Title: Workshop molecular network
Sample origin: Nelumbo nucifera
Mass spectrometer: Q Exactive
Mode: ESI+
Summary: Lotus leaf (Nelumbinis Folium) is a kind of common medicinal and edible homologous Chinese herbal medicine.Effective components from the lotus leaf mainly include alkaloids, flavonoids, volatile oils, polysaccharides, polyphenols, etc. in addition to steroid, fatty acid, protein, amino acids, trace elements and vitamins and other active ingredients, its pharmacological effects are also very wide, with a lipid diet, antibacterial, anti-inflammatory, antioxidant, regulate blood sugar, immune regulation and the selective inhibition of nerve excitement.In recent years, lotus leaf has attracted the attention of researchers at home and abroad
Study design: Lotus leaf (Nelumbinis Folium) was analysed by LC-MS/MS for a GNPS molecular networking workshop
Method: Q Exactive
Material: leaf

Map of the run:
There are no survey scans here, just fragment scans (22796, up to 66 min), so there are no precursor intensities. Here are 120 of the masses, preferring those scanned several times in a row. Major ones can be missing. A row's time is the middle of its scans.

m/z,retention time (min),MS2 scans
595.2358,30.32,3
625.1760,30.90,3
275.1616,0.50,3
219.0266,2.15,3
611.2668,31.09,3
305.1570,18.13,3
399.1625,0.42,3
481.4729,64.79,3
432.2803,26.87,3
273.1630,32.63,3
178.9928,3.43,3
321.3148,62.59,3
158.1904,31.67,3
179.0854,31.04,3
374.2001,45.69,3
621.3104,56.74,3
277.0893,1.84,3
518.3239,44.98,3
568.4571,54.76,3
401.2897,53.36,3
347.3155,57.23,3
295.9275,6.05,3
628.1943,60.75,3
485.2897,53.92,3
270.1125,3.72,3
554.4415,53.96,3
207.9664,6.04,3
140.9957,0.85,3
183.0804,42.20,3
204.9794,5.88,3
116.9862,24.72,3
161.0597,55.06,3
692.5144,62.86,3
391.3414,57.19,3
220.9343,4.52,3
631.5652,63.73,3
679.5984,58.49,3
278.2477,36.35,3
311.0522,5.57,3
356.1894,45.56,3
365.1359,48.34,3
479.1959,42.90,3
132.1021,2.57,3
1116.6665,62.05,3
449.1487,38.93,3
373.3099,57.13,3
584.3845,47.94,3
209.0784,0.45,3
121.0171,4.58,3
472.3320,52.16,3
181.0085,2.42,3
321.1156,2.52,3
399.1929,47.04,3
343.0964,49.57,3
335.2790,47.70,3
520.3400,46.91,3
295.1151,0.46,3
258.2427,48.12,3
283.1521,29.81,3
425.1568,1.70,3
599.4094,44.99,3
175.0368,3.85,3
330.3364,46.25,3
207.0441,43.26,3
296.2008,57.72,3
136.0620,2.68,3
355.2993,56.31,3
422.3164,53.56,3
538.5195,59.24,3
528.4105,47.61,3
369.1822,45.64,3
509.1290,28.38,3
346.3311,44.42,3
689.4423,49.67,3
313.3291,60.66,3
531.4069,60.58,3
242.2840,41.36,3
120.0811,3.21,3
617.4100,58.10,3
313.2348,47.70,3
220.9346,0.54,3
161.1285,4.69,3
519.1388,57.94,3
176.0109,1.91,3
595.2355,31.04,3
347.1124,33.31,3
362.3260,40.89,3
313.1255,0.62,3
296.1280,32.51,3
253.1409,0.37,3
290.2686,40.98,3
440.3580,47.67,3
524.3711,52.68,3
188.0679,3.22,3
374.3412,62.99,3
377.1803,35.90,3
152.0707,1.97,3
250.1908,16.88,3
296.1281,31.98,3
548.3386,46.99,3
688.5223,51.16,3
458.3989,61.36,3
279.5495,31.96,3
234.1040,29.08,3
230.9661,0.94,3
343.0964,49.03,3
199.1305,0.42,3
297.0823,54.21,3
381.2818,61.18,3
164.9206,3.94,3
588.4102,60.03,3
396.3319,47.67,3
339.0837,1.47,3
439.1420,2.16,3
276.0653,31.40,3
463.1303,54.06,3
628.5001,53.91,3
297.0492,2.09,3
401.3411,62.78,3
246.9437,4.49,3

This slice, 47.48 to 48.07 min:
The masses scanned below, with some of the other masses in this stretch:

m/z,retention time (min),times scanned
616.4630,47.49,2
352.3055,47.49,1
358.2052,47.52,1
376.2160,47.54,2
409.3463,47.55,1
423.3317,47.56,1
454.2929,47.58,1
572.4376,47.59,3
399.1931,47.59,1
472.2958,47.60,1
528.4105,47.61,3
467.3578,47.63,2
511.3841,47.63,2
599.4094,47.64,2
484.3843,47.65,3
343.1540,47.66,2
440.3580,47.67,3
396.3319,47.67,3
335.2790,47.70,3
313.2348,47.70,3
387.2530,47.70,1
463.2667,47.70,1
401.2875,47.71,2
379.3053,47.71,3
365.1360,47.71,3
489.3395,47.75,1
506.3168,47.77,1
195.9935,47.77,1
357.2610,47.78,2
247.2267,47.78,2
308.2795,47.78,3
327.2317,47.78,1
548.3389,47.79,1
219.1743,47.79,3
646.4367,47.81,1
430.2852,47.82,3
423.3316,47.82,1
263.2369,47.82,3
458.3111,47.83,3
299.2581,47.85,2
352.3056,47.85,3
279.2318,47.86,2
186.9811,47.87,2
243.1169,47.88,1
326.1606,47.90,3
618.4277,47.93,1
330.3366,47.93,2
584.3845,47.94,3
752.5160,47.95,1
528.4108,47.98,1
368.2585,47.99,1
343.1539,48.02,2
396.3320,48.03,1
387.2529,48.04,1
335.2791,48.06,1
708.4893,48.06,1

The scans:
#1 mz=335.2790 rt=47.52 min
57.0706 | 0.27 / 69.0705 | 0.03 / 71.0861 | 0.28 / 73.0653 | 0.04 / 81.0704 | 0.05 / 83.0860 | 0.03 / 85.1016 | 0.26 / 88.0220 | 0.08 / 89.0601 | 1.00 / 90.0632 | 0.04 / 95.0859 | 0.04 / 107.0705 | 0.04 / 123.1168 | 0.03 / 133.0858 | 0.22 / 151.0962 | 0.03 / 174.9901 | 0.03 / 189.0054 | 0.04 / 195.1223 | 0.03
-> [M+H]+ of C18H38O5; a weak lead is 2-[2-[2-(2-decoxyethoxy)ethoxy]ethoxy]ethanol, CCCCCCCCCCOCCOCCOCCOCCO or something close to it. (p = 0.67). Class: Organooxygen compounds.
Peaks:
- 107.0705 C4H11O3+
- 85.1016 C6H13+
- 81.0704 C6H9+
- 71.0861 C5H11+
- 57.0706 C4H9+

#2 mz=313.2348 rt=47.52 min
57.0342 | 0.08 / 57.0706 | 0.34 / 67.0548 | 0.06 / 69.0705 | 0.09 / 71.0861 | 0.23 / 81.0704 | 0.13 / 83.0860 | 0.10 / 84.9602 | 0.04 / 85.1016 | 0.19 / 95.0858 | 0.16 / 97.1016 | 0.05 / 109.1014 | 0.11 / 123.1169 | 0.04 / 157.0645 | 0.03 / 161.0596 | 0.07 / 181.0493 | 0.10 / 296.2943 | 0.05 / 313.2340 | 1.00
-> [M+Na]+ of C16H34O4; a weak lead is 2-[2-(2-decoxyethoxy)ethoxy]ethanol, CCCCCCCCCCOCCOCCOCCO or something close to it. (p = 0.50). Class: Organooxygen compounds. This ion alone may not settle the call.
Peaks:
- 313.2340 C16H34NaO4+ (precursor)
- 123.1169 C9H15+
- 109.1014 C8H13+
- 97.1016 C7H13+
- 95.0858 C7H11+
- 85.1016 C6H13+
- 83.0860 C6H11+
- 81.0704 C6H9+
- 71.0861 C5H11+
- 69.0705 C5H9+
- 67.0548 C5H7+
- 57.0706 C4H9+
- 57.0342 C3H5O+

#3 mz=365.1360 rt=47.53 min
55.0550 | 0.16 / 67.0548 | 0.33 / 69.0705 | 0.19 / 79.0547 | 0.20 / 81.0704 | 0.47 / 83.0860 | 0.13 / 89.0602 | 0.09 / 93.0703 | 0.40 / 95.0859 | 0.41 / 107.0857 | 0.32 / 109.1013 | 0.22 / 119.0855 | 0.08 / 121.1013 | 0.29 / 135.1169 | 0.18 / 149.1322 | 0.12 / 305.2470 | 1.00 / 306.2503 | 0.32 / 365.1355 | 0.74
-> Ion formula C20H22NaO5+; adduct and structure open. This ion alone may not settle the call. (p = 0.97).
Peaks:
- 365.1355 C20H22NaO5+ (precursor)
- 149.1322 C11H17+
- 135.1169 C10H15+
- 121.1013 C9H13+
- 119.0855 C9H11+
- 109.1013 C8H13+
- 107.0857 C8H11+
- 95.0859 C7H11+
- 93.0703 C7H9+
- 83.0860 C6H11+
- 81.0704 C6H9+
- 79.0547 C6H7+
- 69.0705 C5H9+
- 67.0548 C5H7+
- 55.0550 C4H7+

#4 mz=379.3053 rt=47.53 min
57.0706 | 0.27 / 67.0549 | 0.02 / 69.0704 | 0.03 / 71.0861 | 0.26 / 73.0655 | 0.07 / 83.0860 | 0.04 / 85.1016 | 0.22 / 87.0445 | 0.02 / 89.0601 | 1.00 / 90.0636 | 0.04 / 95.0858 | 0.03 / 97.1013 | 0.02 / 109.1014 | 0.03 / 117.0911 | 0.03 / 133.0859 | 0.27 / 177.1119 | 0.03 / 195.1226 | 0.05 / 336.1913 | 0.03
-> [M+H]+ of C20H42O6; a weak lead is 2-[2-[2-[2-(2-decoxyethoxy)ethoxy]ethoxy]ethoxy]ethanol, CCCCCCCCCCOCCOCCOCCOCCOCCO or something close to it. (p = 0.61). Class: Organooxygen compounds.
Peaks:
- 195.1226 C8H19O5+ (C12H24O lost)
- 133.0859 C6H13O3+
- 89.0601 C4H9O2+
- 85.1016 C6H13+
- 83.0860 C6H11+
- 73.0655 C4H9O+
- 71.0861 C5H11+
- 57.0706 C4H9+

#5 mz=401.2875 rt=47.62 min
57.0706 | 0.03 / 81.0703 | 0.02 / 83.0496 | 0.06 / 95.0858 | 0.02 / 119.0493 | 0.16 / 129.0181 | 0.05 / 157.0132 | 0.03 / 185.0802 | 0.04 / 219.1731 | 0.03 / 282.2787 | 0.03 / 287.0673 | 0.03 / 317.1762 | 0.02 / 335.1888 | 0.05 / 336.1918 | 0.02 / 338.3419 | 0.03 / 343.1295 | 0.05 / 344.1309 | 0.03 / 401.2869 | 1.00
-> Appears at about the same time as scan 4, and together they fit one molecule, C20H42O6, as [M+H]+ there and [M+Na]+ here. That would make the ion C20H42NaO6+.

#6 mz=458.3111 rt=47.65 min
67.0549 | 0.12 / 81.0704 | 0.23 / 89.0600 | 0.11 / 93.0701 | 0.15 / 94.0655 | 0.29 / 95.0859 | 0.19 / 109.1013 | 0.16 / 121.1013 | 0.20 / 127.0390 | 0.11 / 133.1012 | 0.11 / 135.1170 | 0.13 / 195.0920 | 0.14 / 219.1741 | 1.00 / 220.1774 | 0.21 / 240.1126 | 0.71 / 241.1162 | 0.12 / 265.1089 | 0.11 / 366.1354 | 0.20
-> Ion formula C24H44NO7+; adduct and structure open. (p = 0.99).
Peaks:
- 219.1741 C15H23O+
- 135.1170 C10H15+
- 133.1012 C10H13+
- 127.0390 C6H7O3+
- 121.1013 C9H13+
- 109.1013 C8H13+
- 95.0859 C7H11+
- 93.0701 C7H9+
- 81.0704 C6H9+
- 67.0549 C5H7+

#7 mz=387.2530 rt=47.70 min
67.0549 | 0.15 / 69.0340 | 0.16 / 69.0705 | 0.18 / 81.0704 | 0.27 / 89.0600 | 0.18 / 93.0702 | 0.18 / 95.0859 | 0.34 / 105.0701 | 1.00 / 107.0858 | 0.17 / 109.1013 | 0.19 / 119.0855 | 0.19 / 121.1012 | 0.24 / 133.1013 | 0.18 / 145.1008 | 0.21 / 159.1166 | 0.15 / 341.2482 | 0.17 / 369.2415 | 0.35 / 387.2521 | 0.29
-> Ion formula C24H35O4+; adduct and structure open. (p = 1.00).
Peaks:
- 387.2521 C24H35O4+ (precursor)
- 341.2482 C23H33O2+ (CH2O2 lost)
- 159.1166 C12H15+
- 145.1008 C11H13+
- 133.1013 C10H13+
- 121.1012 C9H13+
- 119.0855 C9H11+
- 109.1013 C8H13+
- 107.0858 C8H11+
- 105.0701 C8H9+
- 95.0859 C7H11+
- 93.0702 C7H9+
- 81.0704 C6H9+
- 69.0705 C5H9+
- 69.0340 C4H5O+
- 67.0549 C5H7+
Chance of each structure for C24H34O4 [M+H]+:
- Bufalin, CC12CCC(O)CC1CCC1C2CCC2(C)C(c3ccc(=O)oc3)CCC12O 27%
- CC1C=C(CCCCCCC#CCCCCCCC2=CC(C)OC2=O)C(=O)O1 4%
- not listed 69%

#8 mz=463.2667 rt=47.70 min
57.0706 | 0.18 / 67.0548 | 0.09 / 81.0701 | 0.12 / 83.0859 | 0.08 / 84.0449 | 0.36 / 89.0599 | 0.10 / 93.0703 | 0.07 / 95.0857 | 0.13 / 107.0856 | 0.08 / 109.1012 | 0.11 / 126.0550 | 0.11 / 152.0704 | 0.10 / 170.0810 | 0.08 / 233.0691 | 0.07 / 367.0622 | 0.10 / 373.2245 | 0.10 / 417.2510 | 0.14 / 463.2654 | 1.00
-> Likely formula C24H40O7 ([M+Na]+, ion C24H40NaO7+). This ion alone may not settle the call. (p = 0.92).
Peaks:
- 463.2654 C24H40NaO7+ (precursor)
- 109.1012 C8H13+
- 107.0856 C8H11+
- 95.0857 C7H11+
- 93.0703 C7H9+
- 83.0859 C6H11+
- 81.0701 C6H9+
- 67.0548 C5H7+
- 57.0706 C4H9+

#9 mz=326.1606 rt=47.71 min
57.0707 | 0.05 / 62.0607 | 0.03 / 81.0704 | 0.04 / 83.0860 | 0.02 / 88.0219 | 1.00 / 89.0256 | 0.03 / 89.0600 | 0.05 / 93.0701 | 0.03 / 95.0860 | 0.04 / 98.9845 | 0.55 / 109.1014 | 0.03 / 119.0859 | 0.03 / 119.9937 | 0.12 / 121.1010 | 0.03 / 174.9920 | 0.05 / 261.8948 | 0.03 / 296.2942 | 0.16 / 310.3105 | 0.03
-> Likely formula C17H27NOS2 ([M+H]+, ion C17H28NOS2+). (p = 0.81).
Peaks:
- 119.9937 C3H6NS2+
- 95.0860 C7H11+
- 88.0219 C3H6NS+
- 57.0707 C4H9+
Chance of each structure for C17H27NOS2 [M+H]+:
- CN(C)C(=S)Sc1cc(C(C)(C)C)c(O)c(C(C)(C)C)c1 44%
- CC1=C(C=CC(=O)CCSC(=S)N(C)C)C(C)(C)CCC1 9%
- not listed 47%

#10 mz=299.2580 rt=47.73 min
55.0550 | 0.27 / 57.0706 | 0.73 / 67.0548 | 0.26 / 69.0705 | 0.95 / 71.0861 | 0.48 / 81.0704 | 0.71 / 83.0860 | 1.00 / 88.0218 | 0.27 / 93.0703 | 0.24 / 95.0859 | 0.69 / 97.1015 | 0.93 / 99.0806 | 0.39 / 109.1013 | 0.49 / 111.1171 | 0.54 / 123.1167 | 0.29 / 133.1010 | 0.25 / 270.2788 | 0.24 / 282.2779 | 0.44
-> Ion formula C18H35O3+; adduct and structure open. (p = 1.00).
Peaks:
- 133.1010 C10H13+
- 123.1167 C9H15+ (C9H20O3 lost)
- 111.1171 C8H15+ (C10H20O3 lost)
- 109.1013 C8H13+ (C10H22O3 lost)
- 99.0806 C6H11O+
- 97.1015 C7H13+
- 95.0859 C7H11+
- 93.0703 C7H9+
- 83.0860 C6H11+
- 81.0704 C6H9+
- 71.0861 C5H11+
- 69.0705 C5H9+
- 67.0548 C5H7+
- 57.0706 C4H9+
- 55.0550 C4H7+

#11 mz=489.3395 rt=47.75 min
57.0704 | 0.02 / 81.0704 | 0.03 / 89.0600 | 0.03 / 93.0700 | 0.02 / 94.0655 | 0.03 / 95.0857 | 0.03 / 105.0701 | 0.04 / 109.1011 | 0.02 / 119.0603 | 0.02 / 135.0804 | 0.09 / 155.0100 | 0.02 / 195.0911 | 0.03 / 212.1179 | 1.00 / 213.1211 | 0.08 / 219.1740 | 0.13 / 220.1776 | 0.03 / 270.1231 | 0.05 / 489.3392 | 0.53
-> [M+Na]+ of C24H50O8; a weak lead is CCCCCCCCCCOCCOCCOCCOCCOCCOCCOCCO or something close to it. (p = 0.61). Class: Organooxygen compounds. This ion alone may not settle the call.
Peaks:
- 489.3392 C24H50NaO8+ (precursor)
- 219.1740 C15H23O+
- 135.0804 C9H11O+
- 105.0701 C8H9+

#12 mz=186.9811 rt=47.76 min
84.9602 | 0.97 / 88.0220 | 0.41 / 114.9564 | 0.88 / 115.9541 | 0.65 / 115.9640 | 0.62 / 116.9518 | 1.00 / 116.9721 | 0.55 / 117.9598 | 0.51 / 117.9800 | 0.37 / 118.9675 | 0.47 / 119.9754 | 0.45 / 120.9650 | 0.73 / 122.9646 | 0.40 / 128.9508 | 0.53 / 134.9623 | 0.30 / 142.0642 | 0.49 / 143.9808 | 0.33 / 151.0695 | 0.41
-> Likely inorganic or metal-containing ion. (p = 0.80)

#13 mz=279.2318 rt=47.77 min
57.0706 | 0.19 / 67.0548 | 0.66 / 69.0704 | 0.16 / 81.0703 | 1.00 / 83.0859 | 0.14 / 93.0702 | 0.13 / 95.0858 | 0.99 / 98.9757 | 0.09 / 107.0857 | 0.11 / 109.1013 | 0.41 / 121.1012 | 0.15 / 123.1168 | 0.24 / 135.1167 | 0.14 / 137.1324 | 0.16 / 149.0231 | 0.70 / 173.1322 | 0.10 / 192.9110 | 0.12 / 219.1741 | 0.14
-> Ion formula C18H31O2+; adduct and structure open. (p = 1.00). Class: Fatty Acyls.
Peaks:
- 219.1741 C15H23O+ (C3H8O lost)
- 137.1324 C10H17+ (C8H14O2 lost)
- 135.1167 C10H15+ (C8H16O2 lost)
- 123.1168 C9H15+ (C9H16O2 lost)
- 121.1012 C9H13+ (C9H18O2 lost)
- 109.1013 C8H13+ (C10H18O2 lost)
- 107.0857 C8H11+ (C10H20O2 lost)
- 95.0858 C7H11+ (C11H20O2 lost)
- 93.0702 C7H9+ (C11H22O2 lost)
- 83.0859 C6H11+ (C12H20O2 lost)
- 81.0703 C6H9+ (C12H22O2 lost)
- 69.0704 C5H9+
- 67.0548 C5H7+
- 57.0706 C4H9+

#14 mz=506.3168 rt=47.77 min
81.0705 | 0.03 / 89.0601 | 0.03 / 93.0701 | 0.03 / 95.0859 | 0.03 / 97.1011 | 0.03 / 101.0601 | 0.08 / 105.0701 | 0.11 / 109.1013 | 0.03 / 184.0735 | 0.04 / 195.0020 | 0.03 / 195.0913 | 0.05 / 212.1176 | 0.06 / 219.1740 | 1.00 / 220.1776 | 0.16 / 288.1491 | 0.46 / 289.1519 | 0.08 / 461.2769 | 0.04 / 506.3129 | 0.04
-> Fragments with one fitting formula: 105.0701 C8H9+, 101.0601 C5H9O2+.

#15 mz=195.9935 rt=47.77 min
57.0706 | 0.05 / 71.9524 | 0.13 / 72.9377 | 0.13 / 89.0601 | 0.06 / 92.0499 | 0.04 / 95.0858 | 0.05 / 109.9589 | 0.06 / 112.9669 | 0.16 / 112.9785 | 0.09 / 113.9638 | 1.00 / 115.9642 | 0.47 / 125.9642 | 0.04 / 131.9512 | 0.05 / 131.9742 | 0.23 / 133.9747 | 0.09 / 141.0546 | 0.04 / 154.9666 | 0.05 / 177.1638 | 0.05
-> Likely inorganic or metal-containing ion. (p = 0.80)

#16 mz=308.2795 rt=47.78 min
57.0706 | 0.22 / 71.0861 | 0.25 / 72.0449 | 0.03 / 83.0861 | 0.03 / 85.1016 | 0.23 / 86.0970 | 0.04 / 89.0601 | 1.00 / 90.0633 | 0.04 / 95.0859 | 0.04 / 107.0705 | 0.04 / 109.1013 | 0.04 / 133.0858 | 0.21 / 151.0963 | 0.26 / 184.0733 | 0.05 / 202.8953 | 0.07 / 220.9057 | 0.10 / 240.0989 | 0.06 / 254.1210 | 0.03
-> This mass peaks at the same time as that of scan 2, and together they fit one molecule, C16H34O4, as [M+Na]+ there and [M+NH4]+ here. So this ion is probably C16H38NO4+.
Peaks:
- 151.0963 C6H15O4+ (C10H23N lost)
- 109.1013 C8H13+
- 107.0705 C4H11O3+
- 95.0859 C7H11+
- 85.1016 C6H13+
- 71.0861 C5H11+
- 57.0706 C4H9+
Chance of each structure for C16H34O4 [M+NH4]+:
- 2-[2-(2-decoxyethoxy)ethoxy]ethanol, CCCCCCCCCCOCCOCCOCCO 32%
- 2-[2-[2-(7-methylnonoxy)ethoxy]ethoxy]ethanol, CCC(C)CCCCCCOCCOCCOCCO 6%
- 2-[2-[2-(8-methylnonoxy)ethoxy]ethoxy]ethanol, CC(C)CCCCCCCOCCOCCOCCO 5%
- 2-[2-[2-(3-methylnonoxy)ethoxy]ethoxy]ethanol, CCCCCCC(C)CCOCCOCCOCCO 4%
- 2-[2-[2-(2-methylnonoxy)ethoxy]ethoxy]ethanol, CCCCCCCC(C)COCCOCCOCCO 3%
- not listed 50%

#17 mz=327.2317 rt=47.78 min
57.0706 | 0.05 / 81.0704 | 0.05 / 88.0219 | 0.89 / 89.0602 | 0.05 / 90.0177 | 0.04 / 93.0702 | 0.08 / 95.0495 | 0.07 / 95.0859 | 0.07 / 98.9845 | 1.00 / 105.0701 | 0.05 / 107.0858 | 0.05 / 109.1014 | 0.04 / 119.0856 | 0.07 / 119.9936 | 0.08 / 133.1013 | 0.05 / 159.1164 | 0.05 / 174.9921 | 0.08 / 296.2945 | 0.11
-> Fragments with one fitting formula: 119.0856 C9H11+, 107.0858 C8H11+, 95.0859 C7H11+, 95.0495 C6H7O+, 93.0702 C7H9+, 89.0602 C4H9O2+, 81.0704 C6H9+.

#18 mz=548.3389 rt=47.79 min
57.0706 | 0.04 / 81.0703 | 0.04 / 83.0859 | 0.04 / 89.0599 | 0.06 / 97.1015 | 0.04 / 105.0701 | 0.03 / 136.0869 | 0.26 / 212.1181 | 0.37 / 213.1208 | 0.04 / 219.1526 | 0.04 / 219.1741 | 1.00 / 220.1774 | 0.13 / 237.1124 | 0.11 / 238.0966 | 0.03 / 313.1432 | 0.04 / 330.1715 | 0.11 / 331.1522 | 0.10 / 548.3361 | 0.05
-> Fragments with one fitting formula: 136.0869 C7H10N3+, 89.0599 C4H9O2+.

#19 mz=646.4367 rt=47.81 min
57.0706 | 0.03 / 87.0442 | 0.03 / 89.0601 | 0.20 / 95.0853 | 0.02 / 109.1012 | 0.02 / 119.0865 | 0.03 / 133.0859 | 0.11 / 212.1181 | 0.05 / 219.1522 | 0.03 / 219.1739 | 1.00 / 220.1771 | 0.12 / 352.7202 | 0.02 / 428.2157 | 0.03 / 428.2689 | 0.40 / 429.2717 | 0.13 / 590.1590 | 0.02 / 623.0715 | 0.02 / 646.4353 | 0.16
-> Ion formula probably C30H64NO13+. This spectrum alone may not be enough to confirm it. (p = 0.62).
Peaks:
- 646.4353 C30H64NO13+ (precursor)
- 219.1739 C15H23O+
- 133.0859 C6H13O3+
- 89.0601 C4H9O2+
Chance of each structure for C30H60O13 [M+NH4]+:
- CCCCCCCC(=O)OCCOCCOCCOCCOCCOCCOCCOCCOCCOCCOCCO 38%
- CCCCC(CC)C(=O)OCCOCCOCCOCCOCCOCCOCCOCCOCCOCCOCCO 4%
- not listed 58%

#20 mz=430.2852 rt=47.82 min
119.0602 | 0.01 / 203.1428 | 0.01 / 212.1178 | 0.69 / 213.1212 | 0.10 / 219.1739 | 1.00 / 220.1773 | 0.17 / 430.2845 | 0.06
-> Ion formula probably C28H36N3O+. (p = 0.63).
Peaks:
- 430.2845 C28H36N3O+ (precursor)
- 219.1739 C15H23O+
- 212.1178 C13H14N3+
Chance of each structure for C28H35N3O [M+H]+:
- CC(C)(C)c1cc(CNC(=Nc2ccccc2)Nc2ccccc2)cc(C(C)(C)C)c1O (in silico) 13%
- not listed 87%

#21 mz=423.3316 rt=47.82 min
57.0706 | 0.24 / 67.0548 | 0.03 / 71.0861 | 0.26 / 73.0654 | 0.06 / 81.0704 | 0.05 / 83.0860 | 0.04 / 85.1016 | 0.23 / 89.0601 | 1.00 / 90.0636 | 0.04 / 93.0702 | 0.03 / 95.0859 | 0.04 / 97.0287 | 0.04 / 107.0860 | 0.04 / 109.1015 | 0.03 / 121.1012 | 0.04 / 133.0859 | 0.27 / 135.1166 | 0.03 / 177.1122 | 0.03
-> [M+H]+ of C22H46O7; a weak lead is CCCCCCCCCCOCCOCCOCCOCCOCCOCCO or something close to it. (p = 0.57). Class: Organooxygen compounds.
Peaks:
- 133.0859 C6H13O3+
- 121.1012 C9H13+
- 97.0287 C5H5O2+
- 95.0859 C7H11+
- 89.0601 C4H9O2+
- 85.1016 C6H13+
- 81.0704 C6H9+
- 73.0654 C4H9O+
- 71.0861 C5H11+
- 57.0706 C4H9+

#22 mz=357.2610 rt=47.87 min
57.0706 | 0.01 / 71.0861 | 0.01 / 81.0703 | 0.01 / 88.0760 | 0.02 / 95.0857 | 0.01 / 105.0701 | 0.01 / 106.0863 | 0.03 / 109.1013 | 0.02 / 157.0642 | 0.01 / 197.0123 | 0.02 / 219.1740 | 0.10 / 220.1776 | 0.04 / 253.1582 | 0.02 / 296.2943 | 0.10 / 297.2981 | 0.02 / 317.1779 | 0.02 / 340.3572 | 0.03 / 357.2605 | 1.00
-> This mass peaks at the same time as that of scan 1, and the two masses fit one molecule, C18H38O5, as [M+H]+ there and [M+Na]+ here. That would make the ion C18H38NaO5+.

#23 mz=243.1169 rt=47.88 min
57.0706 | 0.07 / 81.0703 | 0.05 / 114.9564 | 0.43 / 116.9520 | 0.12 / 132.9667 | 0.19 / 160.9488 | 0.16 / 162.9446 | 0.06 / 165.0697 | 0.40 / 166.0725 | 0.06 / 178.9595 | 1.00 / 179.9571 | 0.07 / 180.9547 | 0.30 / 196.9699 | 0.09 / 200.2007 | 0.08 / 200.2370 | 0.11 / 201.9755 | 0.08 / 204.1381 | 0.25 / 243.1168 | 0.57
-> Ion formula probably C19H15+. This spectrum alone may not be enough to confirm it. Some main peaks are unassigned, so the spectrum may be mixed.

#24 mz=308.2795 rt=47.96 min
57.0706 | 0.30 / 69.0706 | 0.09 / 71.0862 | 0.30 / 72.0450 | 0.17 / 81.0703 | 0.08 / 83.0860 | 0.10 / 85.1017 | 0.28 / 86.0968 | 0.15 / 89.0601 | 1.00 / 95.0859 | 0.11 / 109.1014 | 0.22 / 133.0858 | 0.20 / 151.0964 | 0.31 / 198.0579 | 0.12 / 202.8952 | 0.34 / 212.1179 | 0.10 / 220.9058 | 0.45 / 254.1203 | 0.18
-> This mass peaks at the same time as that of scan 2, and the two masses fit one molecule, C16H34O4, as [M+Na]+ there and [M+NH4]+ here. So this ion is probably C16H38NO4+.
Peaks:
- 151.0964 C6H15O4+ (C10H23N lost)
- 109.1014 C8H13+
- 95.0859 C7H11+
- 85.1017 C6H13+
- 83.0860 C6H11+
- 81.0703 C6H9+
- 71.0862 C5H11+
- 69.0706 C5H9+
- 57.0706 C4H9+

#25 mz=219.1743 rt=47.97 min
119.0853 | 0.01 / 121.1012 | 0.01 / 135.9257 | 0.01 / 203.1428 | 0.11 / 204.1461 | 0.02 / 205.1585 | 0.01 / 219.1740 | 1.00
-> Likely formula C15H22O ([M+H]+, ion C15H23O+). (p = 0.92).
Peaks:
- 219.1740 C15H23O+ (precursor)
- 205.1585 C14H21O+ (CH2 lost)
- 203.1428 C14H19O+ (CH4 lost)
- 121.1012 C9H13+ (C6H10O lost)
- 119.0853 C9H11+ (C6H12O lost)

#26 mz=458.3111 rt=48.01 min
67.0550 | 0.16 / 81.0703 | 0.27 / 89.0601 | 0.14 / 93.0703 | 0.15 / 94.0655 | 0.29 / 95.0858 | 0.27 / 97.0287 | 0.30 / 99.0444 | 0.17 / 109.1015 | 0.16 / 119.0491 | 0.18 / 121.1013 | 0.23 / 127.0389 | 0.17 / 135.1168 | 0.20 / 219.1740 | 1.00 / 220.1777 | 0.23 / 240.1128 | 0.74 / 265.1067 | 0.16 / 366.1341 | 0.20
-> Ion formula C24H44NO7+; adduct and structure open. (p = 0.99).
Peaks:
- 219.1740 C15H23O+
- 135.1168 C10H15+
- 127.0389 C6H7O3+
- 121.1013 C9H13+
- 119.0491 C8H7O+
- 109.1015 C8H13+
- 99.0444 C5H7O2+
- 97.0287 C5H5O2+
- 95.0858 C7H11+
- 93.0703 C7H9+
- 81.0703 C6H9+
- 67.0550 C5H7+

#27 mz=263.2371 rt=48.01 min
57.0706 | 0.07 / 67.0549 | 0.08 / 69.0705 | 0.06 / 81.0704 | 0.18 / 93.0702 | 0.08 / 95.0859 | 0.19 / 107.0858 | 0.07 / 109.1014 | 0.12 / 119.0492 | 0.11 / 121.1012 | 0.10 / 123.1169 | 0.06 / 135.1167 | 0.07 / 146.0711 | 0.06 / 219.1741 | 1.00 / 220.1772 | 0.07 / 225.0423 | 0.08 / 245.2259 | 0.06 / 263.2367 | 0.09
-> Ion formula C18H31O+; adduct and structure open. (p = 1.00).
Peaks:
- 263.2367 C18H31O+ (precursor)
- 245.2259 C18H29+ (H2O lost)
- 219.1741 C15H23O+ (C3H8 lost)
- 135.1167 C10H15+ (C8H16O lost)
- 123.1169 C9H15+ (C9H16O lost)
- 121.1012 C9H13+ (C9H18O lost)
- 109.1014 C8H13+ (C10H18O lost)
- 107.0858 C8H11+ (C10H20O lost)
- 95.0859 C7H11+ (C11H20O lost)
- 93.0702 C7H9+ (C11H22O lost)
- 81.0704 C6H9+ (C12H22O lost)
- 69.0705 C5H9+ (C13H22O lost)
- 67.0549 C5H7+ (C13H24O lost)
- 57.0706 C4H9+

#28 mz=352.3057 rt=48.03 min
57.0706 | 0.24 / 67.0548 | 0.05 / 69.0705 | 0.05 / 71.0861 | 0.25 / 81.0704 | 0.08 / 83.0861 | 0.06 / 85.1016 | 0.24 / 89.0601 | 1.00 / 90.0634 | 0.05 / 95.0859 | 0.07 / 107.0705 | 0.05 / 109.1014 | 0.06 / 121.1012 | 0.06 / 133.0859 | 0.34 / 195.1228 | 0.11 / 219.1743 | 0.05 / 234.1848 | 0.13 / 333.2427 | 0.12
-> [M+NH4]+ of C18H38O5; a weak lead is 2-[2-[2-(2-decoxyethoxy)ethoxy]ethoxy]ethanol, CCCCCCCCCCOCCOCCOCCOCCO or something close to it. (p = 0.50). Class: Organooxygen compounds.
Peaks:
- 195.1228 C8H19O5+ (C10H23N lost)
- 121.1012 C9H13+
- 109.1014 C8H13+
- 107.0705 C4H11O3+
- 95.0859 C7H11+
- 85.1016 C6H13+
- 83.0861 C6H11+
- 81.0704 C6H9+
- 71.0861 C5H11+
- 69.0705 C5H9+
- 67.0548 C5H7+
- 57.0706 C4H9+
Chance of each structure for C18H38O5 [M+NH4]+:
- 2-[2-[2-(2-decoxyethoxy)ethoxy]ethoxy]ethanol, CCCCCCCCCCOCCOCCOCCOCCO 20%
- 2-[2-[2-[2-(3-methylnonoxy)ethoxy]ethoxy]ethoxy]ethanol, CCCCCCC(C)CCOCCOCCOCCOCCO 4%
- 2-[2-[2-(2-decan-2-yloxyethoxy)ethoxy]ethoxy]ethanol, CCCCCCCCC(C)OCCOCCOCCOCCO 4%
- not listed 72%

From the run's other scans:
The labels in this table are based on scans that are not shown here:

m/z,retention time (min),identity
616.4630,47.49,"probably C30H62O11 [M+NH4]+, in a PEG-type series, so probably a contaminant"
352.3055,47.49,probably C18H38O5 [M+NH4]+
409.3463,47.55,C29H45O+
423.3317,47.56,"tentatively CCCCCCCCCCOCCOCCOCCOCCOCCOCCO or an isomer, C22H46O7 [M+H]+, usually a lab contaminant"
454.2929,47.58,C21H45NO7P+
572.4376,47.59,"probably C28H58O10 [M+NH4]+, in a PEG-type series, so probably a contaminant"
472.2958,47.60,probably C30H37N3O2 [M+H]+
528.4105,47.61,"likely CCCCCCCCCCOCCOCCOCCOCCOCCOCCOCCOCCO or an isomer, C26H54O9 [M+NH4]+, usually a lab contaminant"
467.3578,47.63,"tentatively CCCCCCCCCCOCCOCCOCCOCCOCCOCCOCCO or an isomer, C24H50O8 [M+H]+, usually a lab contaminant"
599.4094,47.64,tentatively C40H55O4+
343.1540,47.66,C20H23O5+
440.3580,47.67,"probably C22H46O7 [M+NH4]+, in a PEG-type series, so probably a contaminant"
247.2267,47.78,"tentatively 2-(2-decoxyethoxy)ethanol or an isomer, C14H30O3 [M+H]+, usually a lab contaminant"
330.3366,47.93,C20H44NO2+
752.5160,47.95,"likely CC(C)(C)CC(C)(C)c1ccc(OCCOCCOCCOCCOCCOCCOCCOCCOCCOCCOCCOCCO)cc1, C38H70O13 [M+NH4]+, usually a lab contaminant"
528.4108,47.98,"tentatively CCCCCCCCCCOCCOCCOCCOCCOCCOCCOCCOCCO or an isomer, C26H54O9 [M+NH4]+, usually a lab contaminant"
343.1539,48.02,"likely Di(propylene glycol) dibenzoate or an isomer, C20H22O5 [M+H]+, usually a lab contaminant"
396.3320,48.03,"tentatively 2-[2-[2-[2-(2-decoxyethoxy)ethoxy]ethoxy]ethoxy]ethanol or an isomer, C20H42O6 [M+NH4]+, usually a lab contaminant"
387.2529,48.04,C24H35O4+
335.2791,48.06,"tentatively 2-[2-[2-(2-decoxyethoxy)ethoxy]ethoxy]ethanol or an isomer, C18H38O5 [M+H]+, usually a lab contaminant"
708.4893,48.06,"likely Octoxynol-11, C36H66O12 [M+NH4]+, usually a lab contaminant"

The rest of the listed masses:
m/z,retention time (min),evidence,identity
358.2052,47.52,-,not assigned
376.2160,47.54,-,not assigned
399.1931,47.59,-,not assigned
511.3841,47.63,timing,"probably [M+H]+ of the molecule that gives 528.4105 (likely CCCCCCCCCCOCCOCCOCCOCCOCCOCCOCCOCCO or an isomer), usually a lab contaminant"
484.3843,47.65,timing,"probably [M+NH4]+ of the molecule that gives 467.3578 (tentatively CCCCCCCCCCOCCOCCOCCOCCOCCOCCOCCO or an isomer), usually a lab contaminant"
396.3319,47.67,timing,"probably [M+NH4]+ of the molecule that gives 379.3053 (C20H42O6), usually a lab contaminant"
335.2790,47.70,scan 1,"tentatively 2-[2-[2-(2-decoxyethoxy)ethoxy]ethoxy]ethanol or an isomer, C18H38O5 [M+H]+, usually a lab contaminant"
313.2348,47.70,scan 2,"tentatively 2-[2-(2-decoxyethoxy)ethoxy]ethanol or an isomer, C16H34O4 [M+Na]+, usually a lab contaminant"
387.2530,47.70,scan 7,C24H35O4+
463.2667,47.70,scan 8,probably C24H40O7 [M+Na]+
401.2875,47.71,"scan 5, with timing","probably [M+Na]+ of the molecule that gives 379.3053 (C20H42O6), usually a lab contaminant"
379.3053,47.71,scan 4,"tentatively 2-[2-[2-[2-(2-decoxyethoxy)ethoxy]ethoxy]ethoxy]ethanol or an isomer, C20H42O6 [M+H]+, usually a lab contaminant"
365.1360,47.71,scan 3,probably C20H22NaO5+
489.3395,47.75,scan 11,"tentatively CCCCCCCCCCOCCOCCOCCOCCOCCOCCOCCO or an isomer, C24H50O8 [M+Na]+, usually a lab contaminant"
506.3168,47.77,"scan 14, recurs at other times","not assigned (perhaps background, or a peak's tail)"
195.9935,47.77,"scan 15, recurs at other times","probably an inorganic or metal-containing ion (perhaps background, or a peak's tail)"
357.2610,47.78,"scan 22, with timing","probably [M+Na]+ of the molecule that gives 335.2790 (C18H38O5), usually a lab contaminant"
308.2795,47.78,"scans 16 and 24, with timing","probably [M+NH4]+ of the molecule that gives 313.2348 (tentatively 2-[2-(2-decoxyethoxy)ethoxy]ethanol or an isomer), usually a lab contaminant"
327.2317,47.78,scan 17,not assigned
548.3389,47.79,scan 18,not assigned
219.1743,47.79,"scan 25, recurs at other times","probably C15H22O [M+H]+ (perhaps background, or a peak's tail)"
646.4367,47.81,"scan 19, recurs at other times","tentatively C30H64NO13+ (perhaps background, or a peak's tail)"
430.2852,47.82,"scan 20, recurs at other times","tentatively C28H36N3O+ (perhaps background, or a peak's tail)"
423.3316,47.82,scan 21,"tentatively CCCCCCCCCCOCCOCCOCCOCCOCCOCCO or an isomer, C22H46O7 [M+H]+, usually a lab contaminant"
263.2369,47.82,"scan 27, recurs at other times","C18H31O+ (perhaps background, or a peak's tail)"
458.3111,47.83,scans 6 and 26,C24H44NO7+
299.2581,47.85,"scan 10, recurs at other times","C18H35O3+ (perhaps background, or a peak's tail)"
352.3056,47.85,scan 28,"tentatively 2-[2-[2-(2-decoxyethoxy)ethoxy]ethoxy]ethanol or an isomer, C18H38O5 [M+NH4]+, usually a lab contaminant"
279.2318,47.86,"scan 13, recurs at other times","C18H31O2+ (perhaps background, or a peak's tail)"
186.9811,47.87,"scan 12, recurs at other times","probably an inorganic or metal-containing ion (perhaps background, or a peak's tail)"
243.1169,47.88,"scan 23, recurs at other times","tentatively C19H15+ (the spectrum may be mixed) (perhaps background, or a peak's tail)"
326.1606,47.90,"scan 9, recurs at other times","probably C17H27NOS2 [M+H]+ (perhaps background, or a peak's tail)"
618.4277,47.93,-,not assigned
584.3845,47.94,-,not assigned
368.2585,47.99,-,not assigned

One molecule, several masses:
- At 47.61 min, 2 masses probably come from one molecule, likely CCCCCCCCCCOCCOCCOCCOCCOCCOCCOCCOCCO or an isomer (C26H54O9), usually a lab contaminant: 528.4105 [M+NH4]+ and 511.3841 [M+H]+.
- At 47.63 min, 2 masses probably come from one molecule, tentatively CCCCCCCCCCOCCOCCOCCOCCOCCOCCOCCO or an isomer (C24H50O8), usually a lab contaminant: 467.3578 [M+H]+ and 484.3843 [M+NH4]+.
- At 47.70 min, 2 masses probably come from one molecule, tentatively 2-[2-[2-(2-decoxyethoxy)ethoxy]ethoxy]ethanol or an isomer (C18H38O5), usually a lab contaminant: 335.2790 [M+H]+ and 357.2610 [M+Na]+.
- At 47.70 min, 2 masses probably come from one molecule, tentatively 2-[2-(2-decoxyethoxy)ethoxy]ethanol or an isomer (C16H34O4), usually a lab contaminant: 313.2348 [M+Na]+ and 308.2795 [M+NH4]+.
- At 47.71 min, 3 masses probably come from one molecule, tentatively 2-[2-[2-[2-(2-decoxyethoxy)ethoxy]ethoxy]ethoxy]ethanol or an isomer (C20H42O6), usually a lab contaminant: 379.3053 [M+H]+, 401.2875 [M+Na]+ and 396.3319 [M+NH4]+.